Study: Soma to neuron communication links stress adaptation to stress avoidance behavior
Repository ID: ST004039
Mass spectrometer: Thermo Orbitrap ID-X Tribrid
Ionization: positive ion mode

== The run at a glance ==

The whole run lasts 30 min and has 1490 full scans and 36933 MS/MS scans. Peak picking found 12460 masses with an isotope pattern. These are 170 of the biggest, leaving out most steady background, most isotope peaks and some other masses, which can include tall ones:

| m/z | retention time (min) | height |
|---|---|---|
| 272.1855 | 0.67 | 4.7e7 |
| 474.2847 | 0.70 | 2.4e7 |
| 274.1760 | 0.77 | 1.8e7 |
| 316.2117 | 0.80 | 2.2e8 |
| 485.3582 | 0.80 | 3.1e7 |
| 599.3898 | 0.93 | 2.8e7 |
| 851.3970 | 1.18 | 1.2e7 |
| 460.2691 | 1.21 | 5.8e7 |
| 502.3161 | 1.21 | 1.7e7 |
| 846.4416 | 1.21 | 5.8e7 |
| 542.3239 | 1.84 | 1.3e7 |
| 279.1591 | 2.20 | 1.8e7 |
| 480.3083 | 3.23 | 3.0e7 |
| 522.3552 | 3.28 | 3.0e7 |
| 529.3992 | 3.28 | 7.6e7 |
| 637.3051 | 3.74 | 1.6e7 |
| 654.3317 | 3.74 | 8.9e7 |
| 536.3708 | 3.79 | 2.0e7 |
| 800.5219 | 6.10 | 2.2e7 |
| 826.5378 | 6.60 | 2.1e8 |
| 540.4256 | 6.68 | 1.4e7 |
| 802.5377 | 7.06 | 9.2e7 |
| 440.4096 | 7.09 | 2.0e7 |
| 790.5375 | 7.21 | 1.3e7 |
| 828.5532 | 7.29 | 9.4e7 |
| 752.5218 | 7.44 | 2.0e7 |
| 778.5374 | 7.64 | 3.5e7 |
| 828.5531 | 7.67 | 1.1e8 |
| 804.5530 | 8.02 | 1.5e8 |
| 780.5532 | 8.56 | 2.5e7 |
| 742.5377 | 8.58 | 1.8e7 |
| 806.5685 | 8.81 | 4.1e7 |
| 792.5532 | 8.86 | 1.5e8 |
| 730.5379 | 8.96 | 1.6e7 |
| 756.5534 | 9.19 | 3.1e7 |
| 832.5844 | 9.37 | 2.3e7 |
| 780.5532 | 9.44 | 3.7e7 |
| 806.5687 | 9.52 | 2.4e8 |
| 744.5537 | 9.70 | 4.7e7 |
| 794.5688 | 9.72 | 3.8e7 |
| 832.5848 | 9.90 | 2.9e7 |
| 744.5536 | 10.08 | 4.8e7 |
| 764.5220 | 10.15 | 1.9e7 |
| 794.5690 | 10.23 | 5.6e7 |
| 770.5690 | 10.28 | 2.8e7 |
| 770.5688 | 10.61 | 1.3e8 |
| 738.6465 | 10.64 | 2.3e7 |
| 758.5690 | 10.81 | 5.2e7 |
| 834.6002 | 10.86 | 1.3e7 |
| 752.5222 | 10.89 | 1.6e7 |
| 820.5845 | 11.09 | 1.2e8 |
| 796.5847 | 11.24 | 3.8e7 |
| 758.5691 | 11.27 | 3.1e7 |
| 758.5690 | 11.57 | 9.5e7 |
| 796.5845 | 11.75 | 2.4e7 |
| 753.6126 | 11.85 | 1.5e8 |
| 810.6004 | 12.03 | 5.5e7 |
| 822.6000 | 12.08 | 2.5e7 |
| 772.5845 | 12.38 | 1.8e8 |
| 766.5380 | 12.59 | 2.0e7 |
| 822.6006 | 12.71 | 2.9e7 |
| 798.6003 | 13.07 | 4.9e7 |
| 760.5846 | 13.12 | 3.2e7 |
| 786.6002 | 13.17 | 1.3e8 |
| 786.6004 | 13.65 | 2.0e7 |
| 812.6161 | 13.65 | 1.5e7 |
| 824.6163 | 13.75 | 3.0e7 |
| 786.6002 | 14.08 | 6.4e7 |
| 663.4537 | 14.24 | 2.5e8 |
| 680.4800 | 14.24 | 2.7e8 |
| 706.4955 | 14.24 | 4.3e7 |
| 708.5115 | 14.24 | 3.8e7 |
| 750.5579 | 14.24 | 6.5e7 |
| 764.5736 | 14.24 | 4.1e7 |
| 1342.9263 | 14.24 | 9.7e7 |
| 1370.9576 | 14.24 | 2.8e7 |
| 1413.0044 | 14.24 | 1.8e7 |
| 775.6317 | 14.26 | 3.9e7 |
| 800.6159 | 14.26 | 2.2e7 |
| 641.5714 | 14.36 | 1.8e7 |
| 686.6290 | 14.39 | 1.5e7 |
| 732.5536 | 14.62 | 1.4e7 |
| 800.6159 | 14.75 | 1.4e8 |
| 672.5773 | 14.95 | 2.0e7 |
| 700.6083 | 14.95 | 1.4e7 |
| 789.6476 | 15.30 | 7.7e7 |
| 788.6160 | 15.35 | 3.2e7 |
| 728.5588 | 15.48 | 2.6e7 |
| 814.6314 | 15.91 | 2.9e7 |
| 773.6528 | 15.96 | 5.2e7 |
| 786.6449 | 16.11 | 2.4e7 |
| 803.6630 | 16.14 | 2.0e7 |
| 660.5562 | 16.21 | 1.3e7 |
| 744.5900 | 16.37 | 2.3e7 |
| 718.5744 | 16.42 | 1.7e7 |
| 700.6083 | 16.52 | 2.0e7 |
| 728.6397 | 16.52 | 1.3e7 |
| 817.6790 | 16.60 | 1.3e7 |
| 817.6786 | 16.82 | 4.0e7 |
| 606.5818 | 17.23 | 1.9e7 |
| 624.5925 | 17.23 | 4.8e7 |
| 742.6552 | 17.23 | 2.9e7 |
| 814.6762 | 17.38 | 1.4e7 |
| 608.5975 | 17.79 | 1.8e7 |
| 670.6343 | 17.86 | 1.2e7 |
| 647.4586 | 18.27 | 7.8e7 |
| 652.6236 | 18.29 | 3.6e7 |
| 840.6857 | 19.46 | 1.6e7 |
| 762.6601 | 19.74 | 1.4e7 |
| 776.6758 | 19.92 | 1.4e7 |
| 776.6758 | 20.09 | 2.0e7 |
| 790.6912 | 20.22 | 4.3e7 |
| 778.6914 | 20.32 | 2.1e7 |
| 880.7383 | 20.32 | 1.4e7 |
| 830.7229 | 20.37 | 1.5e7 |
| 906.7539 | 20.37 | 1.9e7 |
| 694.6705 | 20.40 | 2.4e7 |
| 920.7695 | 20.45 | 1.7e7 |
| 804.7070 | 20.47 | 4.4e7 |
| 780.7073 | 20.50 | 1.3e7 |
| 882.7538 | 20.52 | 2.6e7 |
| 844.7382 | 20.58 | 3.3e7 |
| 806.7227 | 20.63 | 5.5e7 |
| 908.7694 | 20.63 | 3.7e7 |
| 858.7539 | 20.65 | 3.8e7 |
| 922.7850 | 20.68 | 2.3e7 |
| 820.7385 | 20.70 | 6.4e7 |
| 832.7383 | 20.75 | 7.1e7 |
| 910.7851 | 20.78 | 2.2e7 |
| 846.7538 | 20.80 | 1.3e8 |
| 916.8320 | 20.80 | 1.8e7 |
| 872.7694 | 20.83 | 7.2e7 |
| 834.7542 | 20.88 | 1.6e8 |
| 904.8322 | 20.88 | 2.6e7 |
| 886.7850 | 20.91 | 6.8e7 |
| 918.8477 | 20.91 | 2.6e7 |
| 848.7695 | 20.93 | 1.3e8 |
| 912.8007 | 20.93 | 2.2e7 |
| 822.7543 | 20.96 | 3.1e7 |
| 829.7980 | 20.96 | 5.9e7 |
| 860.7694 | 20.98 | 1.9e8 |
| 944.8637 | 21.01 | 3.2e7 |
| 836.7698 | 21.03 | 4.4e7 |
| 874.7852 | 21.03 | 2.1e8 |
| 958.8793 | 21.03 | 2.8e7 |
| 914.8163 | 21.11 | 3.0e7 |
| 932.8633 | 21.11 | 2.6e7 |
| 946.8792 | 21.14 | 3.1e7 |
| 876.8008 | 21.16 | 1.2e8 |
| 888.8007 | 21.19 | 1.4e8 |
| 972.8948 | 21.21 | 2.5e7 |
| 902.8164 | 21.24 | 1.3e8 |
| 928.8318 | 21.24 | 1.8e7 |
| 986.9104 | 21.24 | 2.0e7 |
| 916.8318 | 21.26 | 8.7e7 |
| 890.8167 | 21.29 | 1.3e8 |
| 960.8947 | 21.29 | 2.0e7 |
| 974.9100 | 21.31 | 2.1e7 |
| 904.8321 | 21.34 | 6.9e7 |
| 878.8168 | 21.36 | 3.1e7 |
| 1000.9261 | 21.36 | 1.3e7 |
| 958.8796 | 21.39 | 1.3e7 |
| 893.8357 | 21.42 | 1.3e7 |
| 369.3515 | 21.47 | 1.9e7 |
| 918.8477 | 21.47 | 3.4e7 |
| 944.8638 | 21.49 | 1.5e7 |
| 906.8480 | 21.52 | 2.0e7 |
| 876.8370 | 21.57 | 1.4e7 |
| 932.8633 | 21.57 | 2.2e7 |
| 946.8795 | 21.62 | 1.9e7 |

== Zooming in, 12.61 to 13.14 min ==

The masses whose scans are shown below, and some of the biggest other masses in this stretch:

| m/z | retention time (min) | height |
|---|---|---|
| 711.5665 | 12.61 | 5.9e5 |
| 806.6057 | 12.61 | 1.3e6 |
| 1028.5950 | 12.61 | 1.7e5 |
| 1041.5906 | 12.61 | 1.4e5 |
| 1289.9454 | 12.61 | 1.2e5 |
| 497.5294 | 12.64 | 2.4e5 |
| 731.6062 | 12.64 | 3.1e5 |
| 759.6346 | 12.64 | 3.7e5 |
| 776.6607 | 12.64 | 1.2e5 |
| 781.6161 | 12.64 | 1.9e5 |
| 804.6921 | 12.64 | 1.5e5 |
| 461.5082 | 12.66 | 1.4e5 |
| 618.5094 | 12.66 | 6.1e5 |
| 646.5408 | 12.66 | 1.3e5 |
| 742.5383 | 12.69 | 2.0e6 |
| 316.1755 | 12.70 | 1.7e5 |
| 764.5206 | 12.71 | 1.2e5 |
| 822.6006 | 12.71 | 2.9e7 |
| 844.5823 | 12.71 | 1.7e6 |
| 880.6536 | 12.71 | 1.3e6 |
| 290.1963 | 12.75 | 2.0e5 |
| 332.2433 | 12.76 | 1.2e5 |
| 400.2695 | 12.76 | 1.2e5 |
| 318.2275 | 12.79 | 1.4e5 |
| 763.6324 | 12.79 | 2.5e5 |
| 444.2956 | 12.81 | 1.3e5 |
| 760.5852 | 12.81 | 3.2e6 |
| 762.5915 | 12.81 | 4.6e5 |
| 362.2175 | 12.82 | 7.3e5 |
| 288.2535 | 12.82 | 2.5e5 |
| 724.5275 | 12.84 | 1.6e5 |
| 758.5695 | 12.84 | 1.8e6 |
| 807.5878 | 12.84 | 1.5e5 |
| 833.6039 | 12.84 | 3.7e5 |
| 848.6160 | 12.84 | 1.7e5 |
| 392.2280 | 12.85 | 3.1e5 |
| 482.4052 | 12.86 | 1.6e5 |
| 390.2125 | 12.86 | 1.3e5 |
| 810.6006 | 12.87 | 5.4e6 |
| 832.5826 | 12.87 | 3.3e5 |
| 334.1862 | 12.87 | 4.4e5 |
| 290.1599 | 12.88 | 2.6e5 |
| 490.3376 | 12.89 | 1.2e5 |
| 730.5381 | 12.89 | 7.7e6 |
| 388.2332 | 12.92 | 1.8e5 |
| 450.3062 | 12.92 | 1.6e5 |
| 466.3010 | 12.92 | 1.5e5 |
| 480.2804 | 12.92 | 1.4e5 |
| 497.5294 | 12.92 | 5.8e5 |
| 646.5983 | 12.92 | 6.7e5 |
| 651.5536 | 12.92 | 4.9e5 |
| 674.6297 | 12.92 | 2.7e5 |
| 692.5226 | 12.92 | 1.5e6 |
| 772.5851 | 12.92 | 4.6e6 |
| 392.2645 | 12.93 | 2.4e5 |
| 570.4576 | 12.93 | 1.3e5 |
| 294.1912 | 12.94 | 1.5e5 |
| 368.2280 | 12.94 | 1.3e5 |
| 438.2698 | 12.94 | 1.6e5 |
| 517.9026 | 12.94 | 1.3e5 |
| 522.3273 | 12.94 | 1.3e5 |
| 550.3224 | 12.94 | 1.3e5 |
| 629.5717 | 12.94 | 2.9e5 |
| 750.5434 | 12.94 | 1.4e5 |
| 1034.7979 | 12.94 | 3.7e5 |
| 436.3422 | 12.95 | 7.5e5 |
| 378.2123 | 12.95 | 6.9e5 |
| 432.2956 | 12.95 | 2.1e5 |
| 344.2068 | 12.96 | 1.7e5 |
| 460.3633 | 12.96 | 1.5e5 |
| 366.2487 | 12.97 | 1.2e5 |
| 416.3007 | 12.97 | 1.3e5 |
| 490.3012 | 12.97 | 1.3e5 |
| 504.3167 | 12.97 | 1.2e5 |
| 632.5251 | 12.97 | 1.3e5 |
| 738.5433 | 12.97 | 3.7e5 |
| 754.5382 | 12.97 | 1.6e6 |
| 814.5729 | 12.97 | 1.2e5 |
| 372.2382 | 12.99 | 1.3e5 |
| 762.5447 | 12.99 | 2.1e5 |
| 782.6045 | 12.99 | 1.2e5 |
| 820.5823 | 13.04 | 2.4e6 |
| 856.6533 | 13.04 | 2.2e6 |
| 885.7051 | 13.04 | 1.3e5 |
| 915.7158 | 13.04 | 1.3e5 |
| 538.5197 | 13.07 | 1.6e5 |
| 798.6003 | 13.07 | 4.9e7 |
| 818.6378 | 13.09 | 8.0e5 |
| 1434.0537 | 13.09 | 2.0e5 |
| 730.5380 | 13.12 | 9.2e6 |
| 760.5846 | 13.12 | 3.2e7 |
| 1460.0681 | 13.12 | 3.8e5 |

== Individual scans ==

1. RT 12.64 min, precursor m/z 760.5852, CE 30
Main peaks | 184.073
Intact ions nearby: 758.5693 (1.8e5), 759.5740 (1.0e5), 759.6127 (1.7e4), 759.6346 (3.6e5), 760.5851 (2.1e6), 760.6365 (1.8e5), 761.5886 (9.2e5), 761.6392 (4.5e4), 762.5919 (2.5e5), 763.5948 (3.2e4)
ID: Likely formula C42H82NO8P ([M+H]+, ion C42H83NO8P+).
Fragment ions:
  184.073 = C5H15NO4P+

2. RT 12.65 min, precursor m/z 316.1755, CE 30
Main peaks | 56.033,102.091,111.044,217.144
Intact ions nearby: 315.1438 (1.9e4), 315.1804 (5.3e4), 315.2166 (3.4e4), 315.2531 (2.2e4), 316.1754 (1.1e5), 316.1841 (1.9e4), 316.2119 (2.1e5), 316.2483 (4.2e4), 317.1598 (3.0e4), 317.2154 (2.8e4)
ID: The ion is C15H26NO6+.
Fragment ions:
  102.091 = C5H12NO+
  111.044 = C6H7O2+
  217.144 = C11H21O4+ (C4H5NO2 lost)

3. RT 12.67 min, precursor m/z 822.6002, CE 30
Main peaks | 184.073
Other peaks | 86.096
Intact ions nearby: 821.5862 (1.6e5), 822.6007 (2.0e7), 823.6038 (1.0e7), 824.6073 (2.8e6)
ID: Tentative composition C47H85NO8P+.
Fragment ions:
  184.073 = C5H15NO4P+

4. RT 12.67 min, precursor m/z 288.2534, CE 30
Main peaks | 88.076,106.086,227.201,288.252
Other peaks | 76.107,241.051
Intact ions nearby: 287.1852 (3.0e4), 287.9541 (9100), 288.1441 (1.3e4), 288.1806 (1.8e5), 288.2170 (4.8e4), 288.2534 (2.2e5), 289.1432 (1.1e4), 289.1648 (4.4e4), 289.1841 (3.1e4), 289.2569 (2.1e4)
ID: [M+H]+ of C16H33NO3: Lauryl diethanolamide, CCCCCCCCCCCC(=O)N(CCO)CCO, or an isomer much like it. Class: Fatty Acyls.
Ranked candidates for C16H33NO3 [M+H]+:
  Lauryl diethanolamide, CCCCCCCCCCCC(=O)N(CCO)CCO, p=0.16
  none of these, p=0.84
Fragment ions:
  88.076 = C4H10NO+
  106.086 = C4H12NO2+
  227.201 = C14H27O2+ (C2H7NO lost)
  288.252 = C16H34NO3+ precursor

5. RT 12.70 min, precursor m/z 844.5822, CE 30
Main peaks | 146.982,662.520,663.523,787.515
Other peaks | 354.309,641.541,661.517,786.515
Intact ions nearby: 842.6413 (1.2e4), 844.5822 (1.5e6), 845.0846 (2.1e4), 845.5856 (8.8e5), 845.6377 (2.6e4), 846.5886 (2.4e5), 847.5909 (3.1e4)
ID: Tentative composition C47H84NNaO8P+.
Fragment ions:
  146.982 = C2H5NaO4P+
  786.515 = C44H76NaO8P+•

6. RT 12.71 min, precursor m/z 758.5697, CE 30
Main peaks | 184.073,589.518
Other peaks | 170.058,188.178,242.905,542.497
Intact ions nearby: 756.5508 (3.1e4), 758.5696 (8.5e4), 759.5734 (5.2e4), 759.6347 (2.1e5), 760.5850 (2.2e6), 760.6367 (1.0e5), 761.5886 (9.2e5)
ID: Lipid: PC 34:2 (C42H80NO8P, [M+H]+). Only the total of carbons and double bonds is known.
Fragment ions:
  170.058 = C4H13NO4P+
  184.073 = C5H15NO4P+
  589.518 = C38H69O4+

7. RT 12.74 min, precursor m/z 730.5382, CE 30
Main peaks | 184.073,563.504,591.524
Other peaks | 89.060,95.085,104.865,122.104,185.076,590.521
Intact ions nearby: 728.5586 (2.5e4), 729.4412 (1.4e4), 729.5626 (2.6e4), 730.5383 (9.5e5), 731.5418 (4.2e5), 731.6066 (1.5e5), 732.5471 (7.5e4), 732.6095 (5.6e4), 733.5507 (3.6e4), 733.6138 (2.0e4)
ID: phosphatidylcholine; PC 32:2; C40H76NO8P; [M+H]+.
Fragment ions:
  95.085 = C7H11+
  184.073 = C5H15NO4P+
  563.504 = C36H67O4+

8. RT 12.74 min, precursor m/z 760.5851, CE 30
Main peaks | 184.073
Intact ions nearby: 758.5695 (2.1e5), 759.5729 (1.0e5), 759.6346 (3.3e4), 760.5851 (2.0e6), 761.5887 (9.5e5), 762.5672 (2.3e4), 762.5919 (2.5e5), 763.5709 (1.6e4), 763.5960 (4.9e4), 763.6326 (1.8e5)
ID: Likely formula C42H82NO8P ([M+H]+, ion C42H83NO8P+).
Fragment ions:
  184.073 = C5H15NO4P+

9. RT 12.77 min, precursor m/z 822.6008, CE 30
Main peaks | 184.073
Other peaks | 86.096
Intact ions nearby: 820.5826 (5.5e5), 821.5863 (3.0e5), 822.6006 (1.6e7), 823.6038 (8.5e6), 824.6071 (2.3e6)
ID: Tentative composition C47H85NO8P+.
Fragment ions:
  184.073 = C5H15NO4P+

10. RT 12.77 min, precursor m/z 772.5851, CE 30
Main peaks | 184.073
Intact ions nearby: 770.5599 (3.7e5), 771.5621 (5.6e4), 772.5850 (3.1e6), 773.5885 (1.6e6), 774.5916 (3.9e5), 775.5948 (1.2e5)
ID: Likely formula C43H82NO8P ([M+H]+, ion C43H83NO8P+).
Fragment ions:
  184.073 = C5H15NO4P+

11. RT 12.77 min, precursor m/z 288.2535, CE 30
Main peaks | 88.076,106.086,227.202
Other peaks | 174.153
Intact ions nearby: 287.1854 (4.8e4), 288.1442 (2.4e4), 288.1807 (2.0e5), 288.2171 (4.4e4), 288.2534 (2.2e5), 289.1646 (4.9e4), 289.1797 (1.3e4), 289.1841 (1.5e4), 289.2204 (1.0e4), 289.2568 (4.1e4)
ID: [M+H]+ of C16H33NO3: Lauryl diethanolamide, CCCCCCCCCCCC(=O)N(CCO)CCO, or an isomer much like it.
Ranked candidates for C16H33NO3 [M+H]+:
  Lauryl diethanolamide, CCCCCCCCCCCC(=O)N(CCO)CCO, p=0.16
  none of these, p=0.84
Fragment ions:
  88.076 = C4H10NO+
  106.086 = C4H12NO2+

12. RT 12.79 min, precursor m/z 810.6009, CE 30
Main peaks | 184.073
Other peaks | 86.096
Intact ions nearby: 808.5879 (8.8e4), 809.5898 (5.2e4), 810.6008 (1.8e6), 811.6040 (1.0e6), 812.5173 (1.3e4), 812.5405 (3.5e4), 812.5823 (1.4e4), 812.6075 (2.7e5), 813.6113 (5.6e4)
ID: Likely formula C46H84NO8P ([M+H]+, ion C46H85NO8P+).
Fragment ions:
  184.073 = C5H15NO4P+

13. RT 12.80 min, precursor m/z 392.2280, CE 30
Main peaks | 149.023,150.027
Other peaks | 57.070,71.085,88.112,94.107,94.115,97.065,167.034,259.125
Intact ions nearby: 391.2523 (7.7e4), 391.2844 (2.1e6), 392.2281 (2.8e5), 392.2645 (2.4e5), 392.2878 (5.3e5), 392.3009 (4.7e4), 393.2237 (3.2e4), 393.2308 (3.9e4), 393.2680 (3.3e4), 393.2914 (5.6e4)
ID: Tentative composition C18H34NO8+. The call may need more than this one scan. The spectrum may be mixed.
Fragment ions:
  57.070 = C4H9+
  71.085 = C5H11+
  97.065 = C6H9O+
  149.023 = C8H5O3+
  167.034 = C8H7O4+

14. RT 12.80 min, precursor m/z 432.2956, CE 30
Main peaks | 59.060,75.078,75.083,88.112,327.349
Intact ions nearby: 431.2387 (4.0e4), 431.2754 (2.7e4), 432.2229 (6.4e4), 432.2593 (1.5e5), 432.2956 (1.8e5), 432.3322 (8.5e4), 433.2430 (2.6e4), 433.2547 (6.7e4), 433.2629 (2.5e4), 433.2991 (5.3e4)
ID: Tentative composition C22H42NO7+. A better scan would help confirm this. Some main peaks are unassigned, so the spectrum may be mixed. The spectrum may be mixed.

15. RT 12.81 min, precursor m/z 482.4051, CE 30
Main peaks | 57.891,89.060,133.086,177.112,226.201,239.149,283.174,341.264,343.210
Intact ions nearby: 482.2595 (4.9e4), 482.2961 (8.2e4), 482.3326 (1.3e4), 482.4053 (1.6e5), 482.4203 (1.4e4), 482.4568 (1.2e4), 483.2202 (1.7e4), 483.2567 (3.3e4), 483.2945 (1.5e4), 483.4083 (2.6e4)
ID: Tentatively CCCCCCCCCCCCCOCCOCCOCCOCCOCCOCCO or a related isomer (C25H52O7, [M+NH4]+). Class: Organooxygen compounds. The spectrum may be mixed.
Ranked candidates for C25H52O7 [M+NH4]+:
  CCCCCCCCCCCCCOCCOCCOCCOCCOCCOCCO, p=0.43
  none of these, p=0.57
Fragment ions:
  239.149 = C10H23O6+
  283.174 = C12H27O7+

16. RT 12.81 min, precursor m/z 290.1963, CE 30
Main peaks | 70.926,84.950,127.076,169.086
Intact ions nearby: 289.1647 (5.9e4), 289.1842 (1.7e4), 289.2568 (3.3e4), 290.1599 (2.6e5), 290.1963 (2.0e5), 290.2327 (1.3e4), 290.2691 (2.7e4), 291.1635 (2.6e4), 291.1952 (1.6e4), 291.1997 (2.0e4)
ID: Tentative composition C14H28NO5+. A better scan would help confirm this. Some main peaks are unassigned, so the spectrum may be mixed. The spectrum may be mixed.

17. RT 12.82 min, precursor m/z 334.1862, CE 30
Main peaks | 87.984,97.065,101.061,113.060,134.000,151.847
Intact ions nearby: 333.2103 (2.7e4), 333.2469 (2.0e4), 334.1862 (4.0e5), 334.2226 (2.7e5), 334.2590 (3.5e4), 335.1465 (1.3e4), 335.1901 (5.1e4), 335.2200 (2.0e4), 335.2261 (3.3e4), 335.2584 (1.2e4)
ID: Tentative composition C15H28NO7+. A better scan would help confirm this.
Fragment ions:
  97.065 = C6H9O+
  101.061 = C5H9O2+
  113.060 = C6H9O2+

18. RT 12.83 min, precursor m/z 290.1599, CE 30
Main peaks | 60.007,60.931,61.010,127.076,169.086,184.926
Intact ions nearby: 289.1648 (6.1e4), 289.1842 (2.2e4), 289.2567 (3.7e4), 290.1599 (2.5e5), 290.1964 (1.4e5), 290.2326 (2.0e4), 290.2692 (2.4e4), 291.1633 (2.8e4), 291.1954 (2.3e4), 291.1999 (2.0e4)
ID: The ion is C13H24NO6+. A better scan would help confirm this.
Fragment ions:
  127.076 = C7H11O2+
  169.086 = C9H13O3+

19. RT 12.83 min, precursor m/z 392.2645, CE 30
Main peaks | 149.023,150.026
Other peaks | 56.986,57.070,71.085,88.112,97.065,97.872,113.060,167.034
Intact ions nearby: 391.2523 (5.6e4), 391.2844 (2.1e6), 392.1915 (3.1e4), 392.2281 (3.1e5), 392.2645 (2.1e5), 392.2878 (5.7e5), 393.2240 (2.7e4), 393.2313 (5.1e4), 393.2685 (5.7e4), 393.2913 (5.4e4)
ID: Tentative composition C19H38NO7+. This ion alone may not settle the call. The spectrum may be mixed.
Fragment ions:
  57.070 = C4H9+
  71.085 = C5H11+
  88.112 = C5H14N+
  97.065 = C6H9O+
  113.060 = C6H9O2+
  149.023 = C8H5O3+
  167.034 = C8H7O4+

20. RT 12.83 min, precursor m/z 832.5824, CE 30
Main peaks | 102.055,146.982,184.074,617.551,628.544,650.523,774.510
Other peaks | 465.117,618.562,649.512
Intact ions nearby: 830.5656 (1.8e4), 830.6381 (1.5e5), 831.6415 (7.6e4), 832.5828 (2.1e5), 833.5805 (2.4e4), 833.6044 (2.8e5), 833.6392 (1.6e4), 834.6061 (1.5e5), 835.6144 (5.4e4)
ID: Tentatively the lipid PC 38:4 (C46H84NO8P, [M+Na]+).
Fragment ions:
  102.055 = C4H8NO2+
  146.982 = C2H5NaO4P+
  617.551 = C40H73O4+
  628.544 = C44H70NO+
  650.523 = C37H74NNaO4P+

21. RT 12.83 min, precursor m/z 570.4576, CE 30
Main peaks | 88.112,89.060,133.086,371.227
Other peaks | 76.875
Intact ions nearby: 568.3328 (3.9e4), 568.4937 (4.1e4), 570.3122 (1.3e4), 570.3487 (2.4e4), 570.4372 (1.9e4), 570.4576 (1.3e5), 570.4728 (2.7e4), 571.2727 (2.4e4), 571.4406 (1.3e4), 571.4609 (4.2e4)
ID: The ion is C29H64NO9+. A better scan would help confirm this.
Fragment ions:
  89.060 = C4H9O2+
  133.086 = C6H13O3+
  371.227 = C16H35O9+

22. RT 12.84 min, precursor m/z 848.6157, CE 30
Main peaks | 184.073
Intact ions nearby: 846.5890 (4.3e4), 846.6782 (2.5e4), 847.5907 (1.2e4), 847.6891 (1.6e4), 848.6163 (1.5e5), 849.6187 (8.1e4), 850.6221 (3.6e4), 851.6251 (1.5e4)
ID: The ion is C49H87NO8P+.
Fragment ions:
  184.073 = C5H15NO4P+

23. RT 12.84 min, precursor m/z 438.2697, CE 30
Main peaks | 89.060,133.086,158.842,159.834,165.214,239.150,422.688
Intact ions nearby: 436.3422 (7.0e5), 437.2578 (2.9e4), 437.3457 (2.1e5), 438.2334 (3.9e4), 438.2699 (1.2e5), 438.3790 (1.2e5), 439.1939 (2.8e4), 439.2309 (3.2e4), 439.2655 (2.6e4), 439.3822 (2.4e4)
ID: Tentative composition C20H40NO9+. The call may need more than this one scan. The spectrum may be mixed.
Fragment ions:
  89.060 = C4H9O2+
  133.086 = C6H13O3+
  239.150 = C13H21NO3+•

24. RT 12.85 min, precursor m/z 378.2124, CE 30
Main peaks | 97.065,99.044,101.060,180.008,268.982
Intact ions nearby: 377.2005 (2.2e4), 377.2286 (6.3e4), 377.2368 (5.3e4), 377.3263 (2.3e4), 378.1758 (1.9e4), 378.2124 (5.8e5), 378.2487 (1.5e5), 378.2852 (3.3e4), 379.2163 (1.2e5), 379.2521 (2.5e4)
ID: Likely formula C17H28O8 ([M+NH4]+, ion C17H32NO8+). A better scan would help confirm this.
Fragment ions:
  97.065 = C6H9O+
  99.044 = C5H7O2+
  101.060 = C5H9O2+

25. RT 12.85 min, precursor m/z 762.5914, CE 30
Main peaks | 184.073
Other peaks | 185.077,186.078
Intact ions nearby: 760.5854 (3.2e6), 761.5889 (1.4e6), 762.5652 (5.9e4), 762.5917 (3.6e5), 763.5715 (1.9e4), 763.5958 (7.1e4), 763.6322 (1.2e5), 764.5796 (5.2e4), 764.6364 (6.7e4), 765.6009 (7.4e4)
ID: Likely the lipid PC 34:1 (C42H82NO8P, [M+H]+). The selected precursor is its M+2 isotope peak.

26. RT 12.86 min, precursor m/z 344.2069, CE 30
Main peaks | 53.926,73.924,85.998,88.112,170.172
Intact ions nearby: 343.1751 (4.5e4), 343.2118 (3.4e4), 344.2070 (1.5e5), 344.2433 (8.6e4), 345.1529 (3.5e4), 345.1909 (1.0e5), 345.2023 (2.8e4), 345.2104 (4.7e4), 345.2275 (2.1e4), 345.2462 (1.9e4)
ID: Tentative composition C17H30NO6+. This ion alone may not settle the call. Some main peaks are unassigned, so the spectrum may be mixed.

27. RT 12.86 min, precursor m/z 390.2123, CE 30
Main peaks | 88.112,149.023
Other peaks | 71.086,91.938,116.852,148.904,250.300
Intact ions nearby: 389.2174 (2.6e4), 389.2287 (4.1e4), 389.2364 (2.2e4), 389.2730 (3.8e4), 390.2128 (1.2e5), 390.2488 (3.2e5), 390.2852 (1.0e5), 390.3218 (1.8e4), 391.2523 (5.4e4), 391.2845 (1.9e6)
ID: Small ions: 88.112 C5H14N+, 71.086 C5H11+. No confident formula. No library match. The spectrum may be mixed.

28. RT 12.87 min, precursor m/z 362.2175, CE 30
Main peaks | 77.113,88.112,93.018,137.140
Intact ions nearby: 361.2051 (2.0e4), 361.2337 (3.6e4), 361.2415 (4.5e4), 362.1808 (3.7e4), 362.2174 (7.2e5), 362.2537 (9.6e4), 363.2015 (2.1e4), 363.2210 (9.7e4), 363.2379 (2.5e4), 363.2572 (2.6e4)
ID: Tentative composition C17H32NO7+. A better scan would help confirm this.
Fragment ions:
  88.112 = C5H14N+
  93.018 = C2H5O4+

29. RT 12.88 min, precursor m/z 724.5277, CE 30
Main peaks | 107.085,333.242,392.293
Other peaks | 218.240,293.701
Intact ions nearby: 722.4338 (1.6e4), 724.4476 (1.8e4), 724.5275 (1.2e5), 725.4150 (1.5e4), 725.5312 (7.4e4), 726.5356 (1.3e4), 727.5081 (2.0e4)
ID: The ion is C41H75NO7P+.
Fragment ions:
  107.085 = C8H11+
  333.242 = C21H33O3+
  392.293 = C20H43NO4P+

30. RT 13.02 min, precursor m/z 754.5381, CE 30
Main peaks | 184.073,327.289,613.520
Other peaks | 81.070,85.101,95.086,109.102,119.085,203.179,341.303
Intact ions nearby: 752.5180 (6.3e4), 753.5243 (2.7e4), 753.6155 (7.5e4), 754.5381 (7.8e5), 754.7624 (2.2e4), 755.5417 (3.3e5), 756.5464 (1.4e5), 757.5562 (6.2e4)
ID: The ion is C42H77NO8P+. Class: Glycerophospholipids.
Fragment ions:
  81.070 = C6H9+
  85.101 = C6H13+
  95.086 = C7H11+
  109.102 = C8H13+
  119.085 = C9H11+
  184.073 = C5H15NO4P+
  203.179 = C15H23+
  327.289 = C20H39O3+
  613.520 = C40H69O4+

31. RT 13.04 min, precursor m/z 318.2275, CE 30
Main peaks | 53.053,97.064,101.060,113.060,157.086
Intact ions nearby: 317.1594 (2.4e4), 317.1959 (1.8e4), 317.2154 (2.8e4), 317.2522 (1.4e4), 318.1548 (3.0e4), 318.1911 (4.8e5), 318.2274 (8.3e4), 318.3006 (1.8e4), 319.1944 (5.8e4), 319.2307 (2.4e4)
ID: Tentative composition C16H32NO5+. The spectrum may be mixed.
Fragment ions:
  97.064 = C6H9O+
  101.060 = C5H9O2+
  113.060 = C6H9O2+
  157.086 = C8H13O3+

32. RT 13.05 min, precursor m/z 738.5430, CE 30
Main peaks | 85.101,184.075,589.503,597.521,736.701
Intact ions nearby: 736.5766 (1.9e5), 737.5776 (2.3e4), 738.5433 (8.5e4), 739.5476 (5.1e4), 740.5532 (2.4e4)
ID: Tentative composition C42H77NO7P+.
Fragment ions:
  85.101 = C6H13+
  184.075 = C12H10NO+
  597.521 = C40H69O3+

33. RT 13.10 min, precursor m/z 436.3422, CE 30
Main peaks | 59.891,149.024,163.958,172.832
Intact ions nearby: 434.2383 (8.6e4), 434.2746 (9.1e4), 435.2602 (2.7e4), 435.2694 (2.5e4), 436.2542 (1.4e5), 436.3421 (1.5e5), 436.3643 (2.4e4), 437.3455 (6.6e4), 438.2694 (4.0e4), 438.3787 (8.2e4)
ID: Tentative composition C26H46NO4+. Some main peaks are unassigned, so the spectrum may be mixed. The spectrum may be mixed.

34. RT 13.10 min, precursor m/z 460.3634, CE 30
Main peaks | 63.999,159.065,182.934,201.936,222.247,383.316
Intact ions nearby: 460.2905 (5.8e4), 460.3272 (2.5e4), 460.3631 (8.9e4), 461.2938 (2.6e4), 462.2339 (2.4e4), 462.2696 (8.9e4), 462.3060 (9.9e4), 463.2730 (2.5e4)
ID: Tentative composition C25H50NO6+. Some main peaks are unassigned, so the spectrum may be mixed.

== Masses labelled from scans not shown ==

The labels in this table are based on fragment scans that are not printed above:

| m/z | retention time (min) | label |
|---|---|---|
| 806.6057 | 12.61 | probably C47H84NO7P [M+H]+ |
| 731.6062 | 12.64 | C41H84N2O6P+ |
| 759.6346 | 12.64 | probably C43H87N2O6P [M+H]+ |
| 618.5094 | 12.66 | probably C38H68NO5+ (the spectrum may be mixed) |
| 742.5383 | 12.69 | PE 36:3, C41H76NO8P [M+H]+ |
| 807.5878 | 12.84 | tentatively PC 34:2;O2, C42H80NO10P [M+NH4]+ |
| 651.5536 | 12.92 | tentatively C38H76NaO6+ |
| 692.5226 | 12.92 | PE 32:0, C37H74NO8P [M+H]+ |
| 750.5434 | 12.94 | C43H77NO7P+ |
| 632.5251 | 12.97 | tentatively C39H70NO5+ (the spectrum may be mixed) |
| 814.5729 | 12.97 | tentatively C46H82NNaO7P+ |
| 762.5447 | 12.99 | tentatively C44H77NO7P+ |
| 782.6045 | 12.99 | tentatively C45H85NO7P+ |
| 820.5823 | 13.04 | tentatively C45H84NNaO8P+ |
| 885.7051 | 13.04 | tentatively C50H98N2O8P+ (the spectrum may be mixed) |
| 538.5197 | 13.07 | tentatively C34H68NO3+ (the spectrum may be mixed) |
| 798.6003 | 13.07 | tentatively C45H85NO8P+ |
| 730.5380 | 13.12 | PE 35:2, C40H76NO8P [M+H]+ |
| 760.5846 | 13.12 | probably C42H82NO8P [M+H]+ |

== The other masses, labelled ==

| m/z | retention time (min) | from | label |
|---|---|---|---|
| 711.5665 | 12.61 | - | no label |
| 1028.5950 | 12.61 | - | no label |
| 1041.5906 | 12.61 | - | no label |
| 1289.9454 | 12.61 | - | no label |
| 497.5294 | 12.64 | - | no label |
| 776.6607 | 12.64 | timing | probably [M+NH4]+ of the molecule that gives 759.6346 (C43H87N2O6P) |
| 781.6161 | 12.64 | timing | probably [M+Na]+ of the molecule that gives 759.6346 (C43H87N2O6P) |
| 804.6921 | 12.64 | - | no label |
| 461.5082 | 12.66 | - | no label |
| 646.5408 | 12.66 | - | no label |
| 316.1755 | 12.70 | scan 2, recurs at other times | C15H26NO6+ (perhaps background, or a peak's tail) |
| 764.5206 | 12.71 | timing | probably [M+Na]+ of the molecule that gives 742.5383 (PE 36:3) |
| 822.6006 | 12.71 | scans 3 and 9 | tentatively C47H85NO8P+ |
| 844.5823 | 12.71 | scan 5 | tentatively C47H84NNaO8P+ |
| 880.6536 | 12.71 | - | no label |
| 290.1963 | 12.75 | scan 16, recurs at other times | tentatively C14H28NO5+ (the spectrum may be mixed) (perhaps background, or a peak's tail) |
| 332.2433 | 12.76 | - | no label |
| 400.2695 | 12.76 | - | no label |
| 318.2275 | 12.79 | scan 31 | tentatively C16H32NO5+ (the spectrum may be mixed) |
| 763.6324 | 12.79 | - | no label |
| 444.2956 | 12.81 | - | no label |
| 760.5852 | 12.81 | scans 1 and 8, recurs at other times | probably C42H82NO8P [M+H]+ (perhaps background, or a peak's tail) |
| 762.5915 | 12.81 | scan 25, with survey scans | probably an isotope peak of 760.5852 |
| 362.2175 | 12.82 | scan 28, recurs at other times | tentatively C17H32NO7+ (perhaps background, or a peak's tail) |
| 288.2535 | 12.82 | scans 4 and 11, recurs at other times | Lauryl diethanolamide or an isomer, C16H33NO3 [M+H]+, usually a lab contaminant (perhaps background, or a peak's tail) |
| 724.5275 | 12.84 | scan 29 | C41H75NO7P+ |
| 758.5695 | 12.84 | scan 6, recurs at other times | PC 34:2, C42H80NO8P [M+H]+ (perhaps background, or a peak's tail) |
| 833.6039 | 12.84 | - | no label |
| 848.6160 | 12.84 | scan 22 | C49H87NO8P+ |
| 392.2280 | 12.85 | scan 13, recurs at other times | tentatively C18H34NO8+ (the spectrum may be mixed) (perhaps background, or a peak's tail) |
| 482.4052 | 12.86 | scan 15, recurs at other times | tentatively CCCCCCCCCCCCCOCCOCCOCCOCCOCCOCCO or an isomer, C25H52O7 [M+NH4]+ (the spectrum may be mixed), usually a lab contaminant (perhaps background, or a peak's tail) |
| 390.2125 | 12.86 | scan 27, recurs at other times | no label (perhaps background, or a peak's tail) |
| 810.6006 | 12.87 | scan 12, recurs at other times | probably C46H84NO8P [M+H]+ (perhaps background, or a peak's tail) |
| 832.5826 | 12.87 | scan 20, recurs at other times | tentatively PC 38:4, C46H84NO8P [M+Na]+ (perhaps background, or a peak's tail) |
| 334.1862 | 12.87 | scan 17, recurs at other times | tentatively C15H28NO7+ (perhaps background, or a peak's tail) |
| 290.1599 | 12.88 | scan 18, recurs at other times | probably C13H24NO6+ (perhaps background, or a peak's tail) |
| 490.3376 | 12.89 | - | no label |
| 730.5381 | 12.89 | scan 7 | PC 32:2, C40H76NO8P [M+H]+ |
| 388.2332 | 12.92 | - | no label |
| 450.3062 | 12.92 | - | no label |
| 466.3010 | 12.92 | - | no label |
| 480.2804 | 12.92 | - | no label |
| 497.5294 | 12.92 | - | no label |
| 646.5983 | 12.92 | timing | probably [M+NH4]+ of the molecule that gives 651.5536 (tentatively C38H76O6) |
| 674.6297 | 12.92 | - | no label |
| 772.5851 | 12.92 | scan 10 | probably C43H82NO8P [M+H]+ |
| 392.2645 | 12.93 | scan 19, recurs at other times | tentatively C19H38NO7+ (the spectrum may be mixed) (perhaps background, or a peak's tail) |
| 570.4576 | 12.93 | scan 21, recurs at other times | probably C29H64NO9+ (perhaps background, or a peak's tail) |
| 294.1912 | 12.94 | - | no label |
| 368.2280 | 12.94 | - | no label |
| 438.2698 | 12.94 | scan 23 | tentatively C20H40NO9+ (the spectrum may be mixed) |
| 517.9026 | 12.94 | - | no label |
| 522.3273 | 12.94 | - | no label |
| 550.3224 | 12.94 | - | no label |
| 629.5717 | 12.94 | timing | probably [M+H]+ of the molecule that gives 651.5536 (tentatively C38H76O6) |
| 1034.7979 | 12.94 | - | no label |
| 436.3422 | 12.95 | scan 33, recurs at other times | tentatively C26H46NO4+ (the spectrum may be mixed) (perhaps background, or a peak's tail) |
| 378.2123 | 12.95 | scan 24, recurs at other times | probably C17H28O8 [M+NH4]+ (perhaps background, or a peak's tail) |
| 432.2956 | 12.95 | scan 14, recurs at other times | tentatively C22H42NO7+ (the spectrum may be mixed) (perhaps background, or a peak's tail) |
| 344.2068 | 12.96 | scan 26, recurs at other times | tentatively C17H30NO6+ (the spectrum may be mixed) (perhaps background, or a peak's tail) |
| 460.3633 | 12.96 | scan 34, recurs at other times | tentatively C25H50NO6+ (the spectrum may be mixed) (perhaps background, or a peak's tail) |
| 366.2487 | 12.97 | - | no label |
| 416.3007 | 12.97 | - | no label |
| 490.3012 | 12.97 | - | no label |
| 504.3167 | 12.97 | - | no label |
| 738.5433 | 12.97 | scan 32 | tentatively C42H77NO7P+ |
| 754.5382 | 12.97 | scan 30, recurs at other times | C42H77NO8P+ (perhaps background, or a peak's tail) |
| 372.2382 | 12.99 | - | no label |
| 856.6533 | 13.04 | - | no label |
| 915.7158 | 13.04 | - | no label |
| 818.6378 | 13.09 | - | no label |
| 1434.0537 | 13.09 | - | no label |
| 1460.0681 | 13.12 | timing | probably [2M+H]+ of the molecule that gives 730.5380 (PE 35:2) |

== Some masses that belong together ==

- At 12.64 min, 3 masses probably come from one molecule, C43H87N2O6P: 759.6346 [M+H]+, 781.6161 [M+Na]+ and 776.6607 [M+NH4]+.
- At 12.69 min, 2 masses probably come from one molecule, PE 36:3 (C41H76NO8P): 742.5383 [M+H]+ and 764.5206 [M+Na]+.
- At 12.92 min, 3 masses probably come from one molecule, C38H76O6: 651.5536 [M+Na]+, 629.5717 [M+H]+ and 646.5983 [M+NH4]+.
- At 13.12 min, 2 masses probably come from one molecule, PE 35:2 (C40H76NO8P): 730.5380 [M+H]+ and 1460.0681 [2M+H]+.